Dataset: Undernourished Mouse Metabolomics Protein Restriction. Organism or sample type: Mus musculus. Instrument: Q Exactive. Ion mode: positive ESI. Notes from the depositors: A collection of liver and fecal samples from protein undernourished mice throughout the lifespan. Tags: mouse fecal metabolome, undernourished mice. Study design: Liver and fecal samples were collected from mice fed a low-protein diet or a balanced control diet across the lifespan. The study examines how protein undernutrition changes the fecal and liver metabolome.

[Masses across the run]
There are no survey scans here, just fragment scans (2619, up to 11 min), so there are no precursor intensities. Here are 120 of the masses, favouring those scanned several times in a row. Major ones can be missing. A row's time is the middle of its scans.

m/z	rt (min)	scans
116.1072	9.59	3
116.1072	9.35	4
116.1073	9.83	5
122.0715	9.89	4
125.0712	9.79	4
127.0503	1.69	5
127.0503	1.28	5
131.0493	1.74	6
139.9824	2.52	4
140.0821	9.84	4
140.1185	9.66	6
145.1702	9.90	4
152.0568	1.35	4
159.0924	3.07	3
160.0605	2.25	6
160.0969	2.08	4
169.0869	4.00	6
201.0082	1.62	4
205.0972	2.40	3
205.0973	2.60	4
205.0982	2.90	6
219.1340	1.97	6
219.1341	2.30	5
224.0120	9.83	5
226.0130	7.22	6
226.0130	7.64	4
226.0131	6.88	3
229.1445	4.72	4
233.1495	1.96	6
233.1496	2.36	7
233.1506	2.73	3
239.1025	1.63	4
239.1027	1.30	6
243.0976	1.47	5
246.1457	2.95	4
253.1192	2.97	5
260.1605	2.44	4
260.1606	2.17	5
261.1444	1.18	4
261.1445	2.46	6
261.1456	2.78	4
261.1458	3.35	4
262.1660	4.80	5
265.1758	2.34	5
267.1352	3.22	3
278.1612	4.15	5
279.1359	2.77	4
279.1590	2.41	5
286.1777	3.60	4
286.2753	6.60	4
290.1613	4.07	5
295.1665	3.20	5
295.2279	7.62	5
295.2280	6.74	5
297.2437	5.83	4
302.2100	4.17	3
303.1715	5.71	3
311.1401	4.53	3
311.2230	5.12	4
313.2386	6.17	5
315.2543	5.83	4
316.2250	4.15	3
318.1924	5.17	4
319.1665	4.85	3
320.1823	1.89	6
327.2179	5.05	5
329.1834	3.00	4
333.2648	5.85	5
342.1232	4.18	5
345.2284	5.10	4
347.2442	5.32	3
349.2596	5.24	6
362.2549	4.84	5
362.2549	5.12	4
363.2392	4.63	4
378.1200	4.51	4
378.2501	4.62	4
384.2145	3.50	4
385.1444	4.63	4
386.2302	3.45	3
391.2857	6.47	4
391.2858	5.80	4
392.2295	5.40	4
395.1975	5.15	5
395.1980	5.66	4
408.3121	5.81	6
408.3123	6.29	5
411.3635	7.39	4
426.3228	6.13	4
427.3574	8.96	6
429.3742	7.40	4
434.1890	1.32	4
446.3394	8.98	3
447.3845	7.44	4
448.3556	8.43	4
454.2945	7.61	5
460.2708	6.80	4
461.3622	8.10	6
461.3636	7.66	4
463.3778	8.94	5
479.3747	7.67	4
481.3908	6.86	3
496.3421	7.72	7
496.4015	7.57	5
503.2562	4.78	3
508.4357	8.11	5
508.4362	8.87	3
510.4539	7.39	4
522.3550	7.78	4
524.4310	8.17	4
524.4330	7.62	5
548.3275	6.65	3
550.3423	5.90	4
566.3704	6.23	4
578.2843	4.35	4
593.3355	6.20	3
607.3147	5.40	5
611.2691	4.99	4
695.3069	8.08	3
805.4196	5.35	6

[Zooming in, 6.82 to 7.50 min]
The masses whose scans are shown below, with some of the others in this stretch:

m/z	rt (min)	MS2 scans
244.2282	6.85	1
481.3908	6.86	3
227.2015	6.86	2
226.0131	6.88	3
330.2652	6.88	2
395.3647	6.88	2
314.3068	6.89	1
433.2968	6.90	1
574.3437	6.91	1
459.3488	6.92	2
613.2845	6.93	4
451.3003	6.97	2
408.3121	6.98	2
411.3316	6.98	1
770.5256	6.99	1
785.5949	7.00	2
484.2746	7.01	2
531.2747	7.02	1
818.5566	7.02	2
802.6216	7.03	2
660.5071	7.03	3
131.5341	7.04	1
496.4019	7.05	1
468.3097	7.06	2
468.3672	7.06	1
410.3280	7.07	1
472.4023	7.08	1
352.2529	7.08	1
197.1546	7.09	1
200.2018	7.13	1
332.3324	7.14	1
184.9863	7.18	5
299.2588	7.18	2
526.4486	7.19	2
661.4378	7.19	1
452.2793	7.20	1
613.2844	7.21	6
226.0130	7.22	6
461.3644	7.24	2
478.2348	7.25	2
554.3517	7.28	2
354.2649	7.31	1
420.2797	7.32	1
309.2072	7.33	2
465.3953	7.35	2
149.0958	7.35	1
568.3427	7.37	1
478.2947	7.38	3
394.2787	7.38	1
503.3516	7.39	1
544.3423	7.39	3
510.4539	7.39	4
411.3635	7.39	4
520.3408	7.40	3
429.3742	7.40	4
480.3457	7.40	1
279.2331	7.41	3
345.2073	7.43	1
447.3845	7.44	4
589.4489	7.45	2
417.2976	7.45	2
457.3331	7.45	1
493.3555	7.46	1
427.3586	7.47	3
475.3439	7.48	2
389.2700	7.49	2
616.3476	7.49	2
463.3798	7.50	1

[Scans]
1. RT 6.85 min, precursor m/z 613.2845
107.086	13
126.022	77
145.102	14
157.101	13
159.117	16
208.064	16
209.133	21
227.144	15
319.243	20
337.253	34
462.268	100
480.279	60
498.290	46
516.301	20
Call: Tentatively 3-Sulfocholyltaurine, CC(CCC(=O)NCCS(=O)(=O)O)C1CCC2C3C(O)CC4CC(OS(=O)(=O)O)CCC4(C)C3CC(O)C12C or a related isomer (C26H45NO10S2, [M+NH4]+). Likely class: Steroids and steroid derivatives.
Chance of each structure for C26H45NO10S2 [M+NH4]+:
- 3-Sulfocholyltaurine, CC(CCC(=O)NCCS(=O)(=O)O)C1CCC2C3C(O)CC4CC(OS(=O)(=O)O)CCC4(C)C3CC(O)C12C (0.26)
- CC(CCC(=O)NCCS(=O)(=O)O)C1CCC2C3C(OS(=O)(=O)O)CC4CC(O)CCC4(C)C3CC(O)C12C (0.16)
- none of these (0.58)
Fragment ions:
- 516.301 = C26H46NO7S+ (loss of H3NO3S)
- 498.290 = C23H48NO6S2+
- 227.144 = C16H19O+
- 208.064 = C7H14NO4S+
- 159.117 = C12H15+
- 157.101 = C12H13+
- 145.102 = C11H13+
- 126.022 = C2H8NO3S+
- 107.086 = C8H11+

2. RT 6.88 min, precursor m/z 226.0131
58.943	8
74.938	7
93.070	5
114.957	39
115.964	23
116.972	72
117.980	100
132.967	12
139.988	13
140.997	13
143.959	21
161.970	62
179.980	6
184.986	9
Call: Reads as inorganic or metal-containing ion.

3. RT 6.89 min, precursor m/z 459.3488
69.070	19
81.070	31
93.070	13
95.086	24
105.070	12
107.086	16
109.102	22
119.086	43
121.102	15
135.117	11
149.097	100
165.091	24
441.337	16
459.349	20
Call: Composition C29H47O4+; not identified further. Likely class: Prenol lipids. A better scan would help confirm this.
Chance of each structure for C29H46O4 [M+H]+:
- CC(=CCCC(C)CCCC(C)CCCC1(C)CCc2c(C)c(O)c(C)c(C)c2O1)C(=O)O (in silico) (0.08)
- Cc1c(C)c2c(c(C=O)c1O)CCC(C)(C(=O)CCC(C)CCCC(C)CCCC(C)C)O2 (0.05)
- none of these (0.87)
Fragment ions:
- 459.349 = C29H47O4+ precursor
- 441.337 = C29H45O3+ (loss of H2O)
- 165.091 = C10H13O2+
- 149.097 = C10H13O+
- 135.117 = C10H15+
- 121.102 = C9H13+
- 119.086 = C9H11+
- 109.102 = C8H13+
- 107.086 = C8H11+
- 105.070 = C8H9+
- 95.086 = C7H11+
- 93.070 = C7H9+
- 81.070 = C6H9+
- 69.070 = C5H9+

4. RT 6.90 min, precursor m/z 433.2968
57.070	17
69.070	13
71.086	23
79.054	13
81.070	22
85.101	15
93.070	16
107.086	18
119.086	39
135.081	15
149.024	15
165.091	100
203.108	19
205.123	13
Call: Composition C26H41O5+; not identified further.
Fragment ions:
- 205.123 = C13H17O2+
- 203.108 = C13H15O2+
- 165.091 = C10H13O2+
- 149.024 = C8H5O3+
- 135.081 = C9H11O+
- 119.086 = C9H11+
- 107.086 = C8H11+
- 93.070 = C7H9+
- 85.101 = C6H13+
- 81.070 = C6H9+
- 79.054 = C6H7+
- 71.086 = C5H11+
- 69.070 = C5H9+
- 57.070 = C4H9+

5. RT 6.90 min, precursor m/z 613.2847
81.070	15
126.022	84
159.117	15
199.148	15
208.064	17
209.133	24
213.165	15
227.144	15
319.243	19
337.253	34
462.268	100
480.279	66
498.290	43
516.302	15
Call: Tentatively 3-Sulfocholyltaurine, CC(CCC(=O)NCCS(=O)(=O)O)C1CCC2C3C(O)CC4CC(OS(=O)(=O)O)CCC4(C)C3CC(O)C12C or a related isomer (C26H45NO10S2, [M+NH4]+). Likely class: Steroids and steroid derivatives.
Chance of each structure for C26H45NO10S2 [M+NH4]+:
- 3-Sulfocholyltaurine, CC(CCC(=O)NCCS(=O)(=O)O)C1CCC2C3C(O)CC4CC(OS(=O)(=O)O)CCC4(C)C3CC(O)C12C (0.26)
- CC(CCC(=O)NCCS(=O)(=O)O)C1CCC2C3C(OS(=O)(=O)O)CC4CC(O)CCC4(C)C3CC(O)C12C (0.16)
- none of these (0.58)
Fragment ions:
- 516.302 = C26H46NO7S+ (loss of H3NO3S)
- 498.290 = C23H48NO6S2+
- 227.144 = C16H19O+
- 213.165 = C16H21+
- 208.064 = C7H14NO4S+
- 199.148 = C15H19+
- 159.117 = C12H15+
- 126.022 = C2H8NO3S+
- 81.070 = C6H9+

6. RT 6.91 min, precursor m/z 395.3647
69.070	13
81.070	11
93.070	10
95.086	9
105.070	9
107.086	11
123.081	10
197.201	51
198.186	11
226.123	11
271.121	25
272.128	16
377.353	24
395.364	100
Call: Composition C24H47N2O2+; not identified further. A better scan would help confirm this.
Chance of each structure for C24H46N2O2 [M+H]+:
- 1,14-diazacyclohexacosane-2,15-dione, O=C1CCCCCCCCCCCNC(=O)CCCCCCCCCCCN1 (0.13)
- none of these (0.87)
Fragment ions:
- 395.364 = C24H47N2O2+ precursor
- 377.353 = C24H45N2O+ (loss of H2O)
- 198.186 = C12H24NO+
- 197.201 = C12H25N2+
- 123.081 = C8H11O+
- 107.086 = C8H11+
- 105.070 = C8H9+
- 95.086 = C7H11+
- 93.070 = C7H9+
- 81.070 = C6H9+
- 69.070 = C5H9+

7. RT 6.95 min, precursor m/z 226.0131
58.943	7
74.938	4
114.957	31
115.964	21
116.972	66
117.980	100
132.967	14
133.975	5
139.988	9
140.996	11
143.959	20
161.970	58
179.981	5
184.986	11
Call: Reads as inorganic or metal-containing ion.

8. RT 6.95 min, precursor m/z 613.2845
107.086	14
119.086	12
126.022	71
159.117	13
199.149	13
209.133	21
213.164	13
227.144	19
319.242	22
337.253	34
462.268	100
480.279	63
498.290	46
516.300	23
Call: Tentatively 3-Sulfocholyltaurine, CC(CCC(=O)NCCS(=O)(=O)O)C1CCC2C3C(O)CC4CC(OS(=O)(=O)O)CCC4(C)C3CC(O)C12C or a related isomer (C26H45NO10S2, [M+NH4]+).
Chance of each structure for C26H45NO10S2 [M+NH4]+:
- 3-Sulfocholyltaurine, CC(CCC(=O)NCCS(=O)(=O)O)C1CCC2C3C(O)CC4CC(OS(=O)(=O)O)CCC4(C)C3CC(O)C12C (0.26)
- CC(CCC(=O)NCCS(=O)(=O)O)C1CCC2C3C(OS(=O)(=O)O)CC4CC(O)CCC4(C)C3CC(O)C12C (0.16)
- none of these (0.58)
Fragment ions:
- 516.300 = C26H46NO7S+ (loss of H3NO3S)
- 498.290 = C23H48NO6S2+
- 227.144 = C16H19O+
- 213.164 = C16H21+
- 199.149 = C15H19+
- 159.117 = C12H15+
- 126.022 = C2H8NO3S+
- 119.086 = C9H11+
- 107.086 = C8H11+

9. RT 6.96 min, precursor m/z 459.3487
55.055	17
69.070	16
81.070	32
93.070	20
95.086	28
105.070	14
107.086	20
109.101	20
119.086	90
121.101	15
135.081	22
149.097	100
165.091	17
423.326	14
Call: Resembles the [M+H]+ spectrum of Methyl glycyrrhetinate (COC(=O)C1(C)CCC2(C)CCC3(C)C(=CC(=O)C4C5(C)CCC(O)C(C)(C)C5CCC43C)C2C1, m/z 485.3625); the precursor differs by -C2H2. Likely C29H46O4, observed as [M+H]+. Suggests C2H2 fewer. The formula is firmer than the structure.
Fragment ions:
- 149.097 = C10H13O+
- 135.081 = C9H11O+
- 121.101 = C9H13+
- 119.086 = C9H11+
- 109.101 = C8H13+
- 107.086 = C8H11+
- 105.070 = C8H9+
- 95.086 = C7H11+
- 93.070 = C7H9+
- 81.070 = C6H9+
- 69.070 = C5H9+
- 55.055 = C4H7+

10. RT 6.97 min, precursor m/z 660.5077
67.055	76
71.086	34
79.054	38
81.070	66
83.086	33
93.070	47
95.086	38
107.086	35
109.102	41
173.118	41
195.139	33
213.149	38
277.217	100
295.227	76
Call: Ranked ion formulas (unconfirmed): C36H70NO9+, score 0.24. Fragments with one fitting formula: 109.102 C8H13+, 107.086 C8H11+, 95.086 C7H11+, 93.070 C7H9+, 83.086 C6H11+, 81.070 C6H9+, 79.054 C6H7+, 71.086 C5H11+, 67.055 C5H7+.

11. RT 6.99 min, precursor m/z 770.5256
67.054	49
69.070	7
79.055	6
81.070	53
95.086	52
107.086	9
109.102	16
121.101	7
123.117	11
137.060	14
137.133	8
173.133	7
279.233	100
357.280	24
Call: Fragments with one fitting formula: 137.133 C10H17+, 123.117 C9H15+, 109.102 C8H13+, 107.086 C8H11+, 95.086 C7H11+, 81.070 C6H9+, 79.055 C6H7+, 69.070 C5H9+, 67.054 C5H7+.

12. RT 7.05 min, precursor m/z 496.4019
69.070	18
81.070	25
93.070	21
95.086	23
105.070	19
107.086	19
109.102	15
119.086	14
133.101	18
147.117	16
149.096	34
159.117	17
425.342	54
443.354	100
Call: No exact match. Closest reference: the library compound, CCC1C(O)C2C(CC(O)C3(C)C(C(C)CC(C)C(=O)O)CCC23)C2(C)CCC(O)CC12 ([M+NH4]+ 468.3684), shifted by +28.0313 (+C2H4). That gives C29H50O5 ([M+NH4]+). The link is tentative.
Fragment ions:
- 443.354 = C29H47O3+ (loss of 2 H2O + NH3)
- 425.342 = C29H45O2+
- 159.117 = C12H15+
- 147.117 = C11H15+
- 133.101 = C10H13+
- 119.086 = C9H11+
- 109.102 = C8H13+
- 107.086 = C8H11+
- 105.070 = C8H9+
- 95.086 = C7H11+
- 93.070 = C7H9+
- 81.070 = C6H9+
- 69.070 = C5H9+

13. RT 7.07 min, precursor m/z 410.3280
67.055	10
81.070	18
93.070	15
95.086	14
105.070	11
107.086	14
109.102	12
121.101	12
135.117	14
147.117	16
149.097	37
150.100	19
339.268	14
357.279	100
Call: Composition C24H44NO4+; not identified further. Likely class: Steroids and steroid derivatives.
Fragment ions:
- 357.279 = C24H37O2+ (loss of 2 H2O + NH3)
- 339.268 = C24H35O+
- 149.097 = C10H13O+
- 147.117 = C11H15+
- 135.117 = C10H15+
- 121.101 = C9H13+
- 109.102 = C8H13+
- 107.086 = C8H11+
- 105.070 = C8H9+
- 95.086 = C7H11+
- 93.070 = C7H9+
- 81.070 = C6H9+
- 67.055 = C5H7+

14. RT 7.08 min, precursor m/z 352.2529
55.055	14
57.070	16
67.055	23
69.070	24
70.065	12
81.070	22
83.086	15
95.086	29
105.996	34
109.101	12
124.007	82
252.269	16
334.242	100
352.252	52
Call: Ion C17H38NO4S+, likely [M+H]+ of C17H37NO4S; structure open. Likely class: Organic sulfonic acids and derivatives.
Fragment ions:
- 352.252 = C17H38NO4S+ precursor
- 334.242 = C17H36NO3S+ (loss of H2O)
- 252.269 = C17H34N+
- 124.007 = C2H6NO3S+
- 109.101 = C8H13+
- 105.996 = C2H4NO2S+
- 95.086 = C7H11+
- 83.086 = C6H11+
- 81.070 = C6H9+
- 70.065 = C4H8N+
- 69.070 = C5H9+
- 67.055 = C5H7+
- 57.070 = C4H9+
- 55.055 = C4H7+

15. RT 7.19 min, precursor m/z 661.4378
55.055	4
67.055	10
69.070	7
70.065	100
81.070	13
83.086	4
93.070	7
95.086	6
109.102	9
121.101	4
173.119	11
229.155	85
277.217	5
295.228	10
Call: Fragments with one fitting formula: 109.102 C8H13+, 95.086 C7H11+, 93.070 C7H9+, 81.070 C6H9+, 70.065 C4H8N+, 69.070 C5H9+, 67.055 C5H7+. Commonly read as 70.065 (proline immonium), though other structures fit.

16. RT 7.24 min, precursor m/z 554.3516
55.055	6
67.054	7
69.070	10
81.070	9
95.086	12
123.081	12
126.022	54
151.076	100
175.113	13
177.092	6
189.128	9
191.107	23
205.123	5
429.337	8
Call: Ion C30H52NO6S+, likely [M+H]+ of C30H51NO6S; structure open. Likely class: Prenol lipids.
Chance of each structure for C30H51NO6S [M+H]+:
- Cc1c(O)cc2c(c1C)OC(C)(CCCC(C)CCCC(C)CCCC(C)C(=O)NCCS(=O)(=O)O)CC2 (in silico) (0.20)
- none of these (0.80)
Fragment ions:
- 429.337 = C28H45O3+
- 205.123 = C13H17O2+
- 191.107 = C12H15O2+
- 189.128 = C13H17O+
- 177.092 = C11H13O2+
- 175.113 = C12H15O+
- 151.076 = C9H11O2+
- 126.022 = C2H8NO3S+
- 123.081 = C8H11O+
- 95.086 = C7H11+
- 81.070 = C6H9+
- 69.070 = C5H9+
- 67.054 = C5H7+
- 55.055 = C4H7+

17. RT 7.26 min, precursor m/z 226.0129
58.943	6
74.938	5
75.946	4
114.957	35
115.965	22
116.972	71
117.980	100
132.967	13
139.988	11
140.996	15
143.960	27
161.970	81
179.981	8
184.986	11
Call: Reads as inorganic or metal-containing ion.

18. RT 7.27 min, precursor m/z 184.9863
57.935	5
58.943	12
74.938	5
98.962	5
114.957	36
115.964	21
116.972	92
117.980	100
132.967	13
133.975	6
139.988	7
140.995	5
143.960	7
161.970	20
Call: Reads as inorganic or metal-containing ion.

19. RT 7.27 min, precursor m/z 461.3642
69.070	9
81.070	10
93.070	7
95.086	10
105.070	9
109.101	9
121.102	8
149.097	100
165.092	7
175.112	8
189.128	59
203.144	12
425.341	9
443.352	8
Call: Ion formula probably C29H49O4+. Likely class: Prenol lipids. A better scan would help confirm this.
Chance of each structure for C29H48O4 [M+H]+:
- 13'-carboxy-alpha-tocopherol, Cc1c(C)c2c(c(C)c1O)CCC(C)(CCCC(C)CCCC(C)CCCC(C)C(=O)O)O2 (0.24)
- none of these (0.76)
Fragment ions:
- 443.352 = C29H47O3+ (loss of H2O)
- 425.341 = C29H45O2+ (loss of 2 H2O)
- 203.144 = C14H19O+
- 189.128 = C13H17O+
- 175.112 = C12H15O+
- 165.092 = C10H13O2+
- 149.097 = C10H13O+
- 121.102 = C9H13+
- 109.101 = C8H13+
- 105.070 = C8H9+
- 95.086 = C7H11+
- 93.070 = C7H9+
- 81.070 = C6H9+
- 69.070 = C5H9+

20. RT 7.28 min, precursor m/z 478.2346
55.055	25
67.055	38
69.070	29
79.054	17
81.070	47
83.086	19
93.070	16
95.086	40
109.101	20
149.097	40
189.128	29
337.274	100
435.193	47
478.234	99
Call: Fragments with one fitting formula: 109.101 C8H13+, 95.086 C7H11+, 93.070 C7H9+, 83.086 C6H11+, 81.070 C6H9+, 79.054 C6H7+, 69.070 C5H9+, 67.055 C5H7+, 55.055 C4H7+.

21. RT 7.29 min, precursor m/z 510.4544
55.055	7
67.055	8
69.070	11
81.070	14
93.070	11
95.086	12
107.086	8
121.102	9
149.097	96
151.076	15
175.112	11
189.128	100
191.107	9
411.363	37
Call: Ranked ion formulas (unconfirmed): C31H60NO4+, score 0.59. Under C31H60NO4+: assigned product ions: 411.363 C29H47O+, 191.107 C12H15O2+, 189.128 C13H17O+, 175.112 C12H15O+, 151.076 C9H11O2+, 149.097 C10H13O+, 121.102 C9H13+, 107.086 C8H11+, 95.086 C7H11+, 93.070 C7H9+, 81.070 C6H9+, 69.070 C5H9+, 67.055 C5H7+, 55.055 C4H7+.

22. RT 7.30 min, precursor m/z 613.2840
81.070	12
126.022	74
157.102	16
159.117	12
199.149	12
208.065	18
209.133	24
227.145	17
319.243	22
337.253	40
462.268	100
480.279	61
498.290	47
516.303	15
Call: Tentatively 3-Sulfocholyltaurine, CC(CCC(=O)NCCS(=O)(=O)O)C1CCC2C3C(O)CC4CC(OS(=O)(=O)O)CCC4(C)C3CC(O)C12C or a related isomer (C26H45NO10S2, [M+NH4]+). Likely class: Steroids and steroid derivatives.
Chance of each structure for C26H45NO10S2 [M+NH4]+:
- 3-Sulfocholyltaurine, CC(CCC(=O)NCCS(=O)(=O)O)C1CCC2C3C(O)CC4CC(OS(=O)(=O)O)CCC4(C)C3CC(O)C12C (0.26)
- CC(CCC(=O)NCCS(=O)(=O)O)C1CCC2C3C(OS(=O)(=O)O)CC4CC(O)CCC4(C)C3CC(O)C12C (0.16)
- none of these (0.58)
Fragment ions:
- 516.303 = C26H46NO7S+ (loss of H3NO3S)
- 498.290 = C23H48NO6S2+
- 227.145 = C16H19O+
- 208.065 = C7H14NO4S+
- 199.149 = C15H19+
- 159.117 = C12H15+
- 157.102 = C12H13+
- 126.022 = C2H8NO3S+
- 81.070 = C6H9+

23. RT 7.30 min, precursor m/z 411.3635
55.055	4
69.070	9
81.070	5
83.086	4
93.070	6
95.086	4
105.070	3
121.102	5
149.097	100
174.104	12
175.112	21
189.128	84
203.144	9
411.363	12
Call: Tentatively CC(C)=CCCC(C)CCCC(C)=CCCC1(C)CCc2cc(C)c(C)c(C)c2O1 or a related isomer (C29H46O, [M+H]+). Likely class: Prenol lipids.
Chance of each structure:
- CC(C)=CCCC(C)CCCC(C)=CCCC1(C)CCc2cc(C)c(C)c(C)c2O1 as [M+H]+ (0.09)
- CC(C)=CCCC(C)CCCC(C)CCCC1(C)CCc2c(C)c(O)c(C)c(C)c2O1 as [M+H-H2O]+ (0.06)
- CC(C)=CCCC(C)CCCC(C)=CCCC1(C)CCc2c(C)cc(C)c(C)c2O1 as [M+H]+ (in silico) (0.03)
- none of these (0.82)
Fragment ions:
- 411.363 = C29H47O+ precursor
- 203.144 = C14H19O+
- 189.128 = C13H17O+
- 175.112 = C12H15O+
- 149.097 = C10H13O+
- 121.102 = C9H13+
- 93.070 = C7H9+
- 81.070 = C6H9+
- 69.070 = C5H9+

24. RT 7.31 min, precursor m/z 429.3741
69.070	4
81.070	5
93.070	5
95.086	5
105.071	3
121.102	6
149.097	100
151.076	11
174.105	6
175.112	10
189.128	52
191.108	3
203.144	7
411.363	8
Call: Composition C29H49O2+; not identified further. Likely class: Prenol lipids.
Chance of each structure for C29H48O2 [M+H]+:
- CC(C)=CCCC(C)CCCC(C)CCCC1(C)CCc2c(C)c(O)c(C)c(C)c2O1 (0.09)
- Cc1cc(C)c2c(c1C)OC(C)(CCCC(C)CCCC(C)CCCC1(C)CO1)CC2 (in silico) (0.06)
- Cc1cc(C)c2c(c1C)OC(C)(CCCC(C)CCCC(C)CCCC(C)C=O)CC2 (in silico) (0.04)
- none of these (0.81)
Fragment ions:
- 411.363 = C29H47O+ (loss of H2O)
- 203.144 = C14H19O+
- 189.128 = C13H17O+
- 175.112 = C12H15O+
- 151.076 = C9H11O2+
- 149.097 = C10H13O+
- 121.102 = C9H13+
- 95.086 = C7H11+
- 93.070 = C7H9+
- 81.070 = C6H9+
- 69.070 = C5H9+

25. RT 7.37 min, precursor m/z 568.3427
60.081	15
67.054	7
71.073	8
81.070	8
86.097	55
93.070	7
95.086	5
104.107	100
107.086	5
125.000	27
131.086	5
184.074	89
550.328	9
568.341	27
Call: LPC 22:6, C30H50NO7P, [M+H]+; lysophosphatidylcholine by its class-specific fragments.
Fragment ions:
- 568.341 = C30H51NO7P+ precursor
- 550.328 = C30H49NO6P+ (loss of H2O)
- 184.074 = C5H15NO4P+
- 131.086 = C10H11+
- 125.000 = C2H6O4P+
- 107.086 = C8H11+
- 104.107 = C5H14NO+
- 95.086 = C7H11+
- 93.070 = C7H9+
- 86.097 = C5H12N+
- 81.070 = C6H9+
- 67.054 = C5H7+
- 60.081 = C3H10N+

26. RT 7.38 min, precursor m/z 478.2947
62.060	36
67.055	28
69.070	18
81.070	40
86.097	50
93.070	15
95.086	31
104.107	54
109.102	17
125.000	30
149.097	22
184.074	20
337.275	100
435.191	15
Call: Composition C23H45NO7P+; not identified further. Likely class: Glycerophospholipids.
Fragment ions:
- 337.275 = C21H37O3+
- 184.074 = C5H15NO4P+
- 149.097 = C10H13O+
- 125.000 = C2H6O4P+
- 109.102 = C8H13+
- 104.107 = C5H14NO+
- 95.086 = C7H11+
- 93.070 = C7H9+
- 86.097 = C5H12N+
- 81.070 = C6H9+
- 69.070 = C5H9+
- 67.055 = C5H7+
- 62.060 = C2H8NO+

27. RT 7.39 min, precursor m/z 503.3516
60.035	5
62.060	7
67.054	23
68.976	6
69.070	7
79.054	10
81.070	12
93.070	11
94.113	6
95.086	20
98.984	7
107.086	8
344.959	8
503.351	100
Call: Ion formula probably C29H52KO4+. This ion alone may not settle the call.
Fragment ions:
- 503.351 = C29H52KO4+ precursor
- 107.086 = C8H11+
- 98.984 = C2H4KO2+
- 95.086 = C7H11+
- 93.070 = C7H9+
- 81.070 = C6H9+
- 79.054 = C6H7+
- 69.070 = C5H9+
- 67.054 = C5H7+

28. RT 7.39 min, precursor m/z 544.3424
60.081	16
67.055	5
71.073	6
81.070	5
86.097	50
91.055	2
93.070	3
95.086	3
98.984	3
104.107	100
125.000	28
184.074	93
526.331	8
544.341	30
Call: Lipid: LPC 20:4 (C28H50NO7P, [M+H]+). The chain is known only by its carbons and double bonds.
Fragment ions:
- 544.341 = C28H51NO7P+ precursor
- 526.331 = C28H49NO6P+ (loss of H2O)
- 184.074 = C5H15NO4P+
- 125.000 = C2H6O4P+
- 104.107 = C5H14NO+
- 86.097 = C5H12N+
- 81.070 = C6H9+
- 67.055 = C5H7+
- 60.081 = C3H10N+

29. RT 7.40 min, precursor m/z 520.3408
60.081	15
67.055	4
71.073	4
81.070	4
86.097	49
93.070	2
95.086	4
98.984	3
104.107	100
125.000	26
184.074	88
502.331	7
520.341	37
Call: Fragments are those of a lysophosphatidylcholine. Mass fits LPC 18:2, C26H50NO7P, as [M+H]+.
Fragment ions:
- 520.341 = C26H51NO7P+ precursor
- 502.331 = C26H49NO6P+ (loss of H2O)
- 184.074 = C5H15NO4P+
- 125.000 = C2H6O4P+
- 104.107 = C5H14NO+
- 86.097 = C5H12N+
- 67.055 = C5H7+
- 60.081 = C3H10N+

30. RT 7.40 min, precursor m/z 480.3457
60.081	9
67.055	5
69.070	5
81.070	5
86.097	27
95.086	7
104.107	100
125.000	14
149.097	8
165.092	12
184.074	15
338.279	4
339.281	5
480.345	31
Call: Composition C24H51NO6P+; not identified further. Likely class: Glycerophospholipids.
Fragment ions:
- 480.345 = C24H51NO6P+ precursor
- 184.074 = C5H15NO4P+
- 165.092 = C10H13O2+
- 149.097 = C10H13O+
- 125.000 = C2H6O4P+
- 104.107 = C5H14NO+
- 95.086 = C7H11+
- 86.097 = C5H12N+
- 81.070 = C6H9+
- 69.070 = C5H9+
- 67.055 = C5H7+
- 60.081 = C3H10N+

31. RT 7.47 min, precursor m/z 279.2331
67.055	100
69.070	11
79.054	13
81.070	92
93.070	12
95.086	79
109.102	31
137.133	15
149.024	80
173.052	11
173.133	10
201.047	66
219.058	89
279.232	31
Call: Ion formula probably C18H31O2+. A better scan would help confirm this.
Fragment ions:
- 279.232 = C18H31O2+ precursor
- 137.133 = C10H17+
- 109.102 = C8H13+
- 95.086 = C7H11+
- 93.070 = C7H9+
- 81.070 = C6H9+
- 79.054 = C6H7+
- 69.070 = C5H9+
- 67.055 = C5H7+

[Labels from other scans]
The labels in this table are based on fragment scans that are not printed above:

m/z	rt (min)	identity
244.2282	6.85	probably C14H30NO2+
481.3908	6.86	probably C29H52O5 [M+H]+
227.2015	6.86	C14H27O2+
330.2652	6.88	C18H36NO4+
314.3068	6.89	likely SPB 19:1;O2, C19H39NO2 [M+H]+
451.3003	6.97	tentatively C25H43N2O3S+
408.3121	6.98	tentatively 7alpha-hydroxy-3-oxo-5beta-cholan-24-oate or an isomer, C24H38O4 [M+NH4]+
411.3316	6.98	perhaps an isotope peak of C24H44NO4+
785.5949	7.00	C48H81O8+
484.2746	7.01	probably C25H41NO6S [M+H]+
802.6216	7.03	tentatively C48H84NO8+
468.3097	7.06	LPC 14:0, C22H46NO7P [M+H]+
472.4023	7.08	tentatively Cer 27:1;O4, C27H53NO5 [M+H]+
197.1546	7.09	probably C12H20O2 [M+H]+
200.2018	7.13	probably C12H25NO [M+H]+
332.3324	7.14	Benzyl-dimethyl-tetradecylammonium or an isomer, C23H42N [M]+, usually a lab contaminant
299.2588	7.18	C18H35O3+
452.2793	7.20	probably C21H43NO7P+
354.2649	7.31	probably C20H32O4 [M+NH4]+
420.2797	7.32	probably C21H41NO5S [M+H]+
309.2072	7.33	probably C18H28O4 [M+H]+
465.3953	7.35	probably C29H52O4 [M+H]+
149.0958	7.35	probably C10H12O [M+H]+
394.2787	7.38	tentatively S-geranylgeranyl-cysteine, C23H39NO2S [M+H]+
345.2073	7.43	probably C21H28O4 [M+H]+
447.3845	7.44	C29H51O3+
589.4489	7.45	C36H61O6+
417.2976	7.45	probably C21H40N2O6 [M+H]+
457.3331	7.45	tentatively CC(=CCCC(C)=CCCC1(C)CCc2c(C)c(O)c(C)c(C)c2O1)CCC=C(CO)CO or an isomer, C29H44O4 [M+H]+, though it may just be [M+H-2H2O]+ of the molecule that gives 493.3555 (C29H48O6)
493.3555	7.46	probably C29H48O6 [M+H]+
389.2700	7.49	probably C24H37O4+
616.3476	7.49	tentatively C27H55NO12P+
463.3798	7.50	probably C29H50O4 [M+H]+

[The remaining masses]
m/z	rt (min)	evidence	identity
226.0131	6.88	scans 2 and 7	probably an inorganic or metal-containing ion
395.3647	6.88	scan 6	probably C24H47N2O2+
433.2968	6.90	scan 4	C26H41O5+
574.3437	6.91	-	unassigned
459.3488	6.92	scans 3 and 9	probably C29H46O4 [M+H]+
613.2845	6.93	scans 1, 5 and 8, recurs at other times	tentatively 3-Sulfocholyltaurine or an isomer, C26H45NO10S2 [M+NH4]+ (perhaps background, or a peak's tail)
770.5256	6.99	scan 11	unassigned
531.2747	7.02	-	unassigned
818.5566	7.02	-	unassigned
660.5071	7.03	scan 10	unassigned
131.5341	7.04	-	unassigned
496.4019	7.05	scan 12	probably C29H50O5 [M+NH4]+
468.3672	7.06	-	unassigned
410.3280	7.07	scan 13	C24H44NO4+
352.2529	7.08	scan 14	probably C17H37NO4S [M+H]+
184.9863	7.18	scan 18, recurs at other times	probably an inorganic or metal-containing ion (perhaps background, or a peak's tail)
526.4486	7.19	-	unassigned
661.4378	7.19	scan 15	unassigned
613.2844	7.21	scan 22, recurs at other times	tentatively 3-Sulfocholyltaurine or an isomer, C26H45NO10S2 [M+NH4]+ (perhaps background, or a peak's tail)
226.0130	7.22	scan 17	probably an inorganic or metal-containing ion
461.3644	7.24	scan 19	tentatively C29H49O4+
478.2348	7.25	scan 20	unassigned
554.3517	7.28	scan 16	probably C30H51NO6S [M+H]+
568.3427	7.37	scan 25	LPC 22:6, C30H50NO7P [M+H]+
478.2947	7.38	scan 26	C23H45NO7P+
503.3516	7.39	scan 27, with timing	probably [M+K]+ of the molecule that gives 465.3953 (C29H52O4)
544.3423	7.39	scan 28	LPC 20:4, C28H50NO7P [M+H]+
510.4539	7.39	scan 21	unassigned
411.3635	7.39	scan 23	tentatively CC(C)=CCCC(C)CCCC(C)=CCCC1(C)CCc2cc(C)c(C)c(C)c2O1 or an isomer, C29H46O [M+H]+
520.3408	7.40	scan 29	LPC 18:2, C26H50NO7P [M+H]+
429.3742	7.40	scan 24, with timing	probably [M+H-2H2O]+ of the molecule that gives 465.3953 (C29H52O4)
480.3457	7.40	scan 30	C24H51NO6P+
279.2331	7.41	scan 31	tentatively C18H31O2+
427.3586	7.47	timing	probably [M+H-2H2O]+ of the molecule that gives 463.3798 (C29H50O4)
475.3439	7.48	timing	probably [M+H-H2O]+ of the molecule that gives 493.3555 (C29H48O6)

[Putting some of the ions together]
- At 7.35 min, 3 masses probably come from one molecule, C29H52O4: 465.3953 [M+H]+, 503.3516 [M+K]+ and 429.3742 [M+H-2H2O]+.
- At 7.46 min, 2 masses probably come from one molecule, C29H48O6: 493.3555 [M+H]+ and 475.3439 [M+H-H2O]+.
- At 7.50 min, 2 masses probably come from one molecule, C29H50O4: 463.3798 [M+H]+ and 427.3586 [M+H-2H2O]+.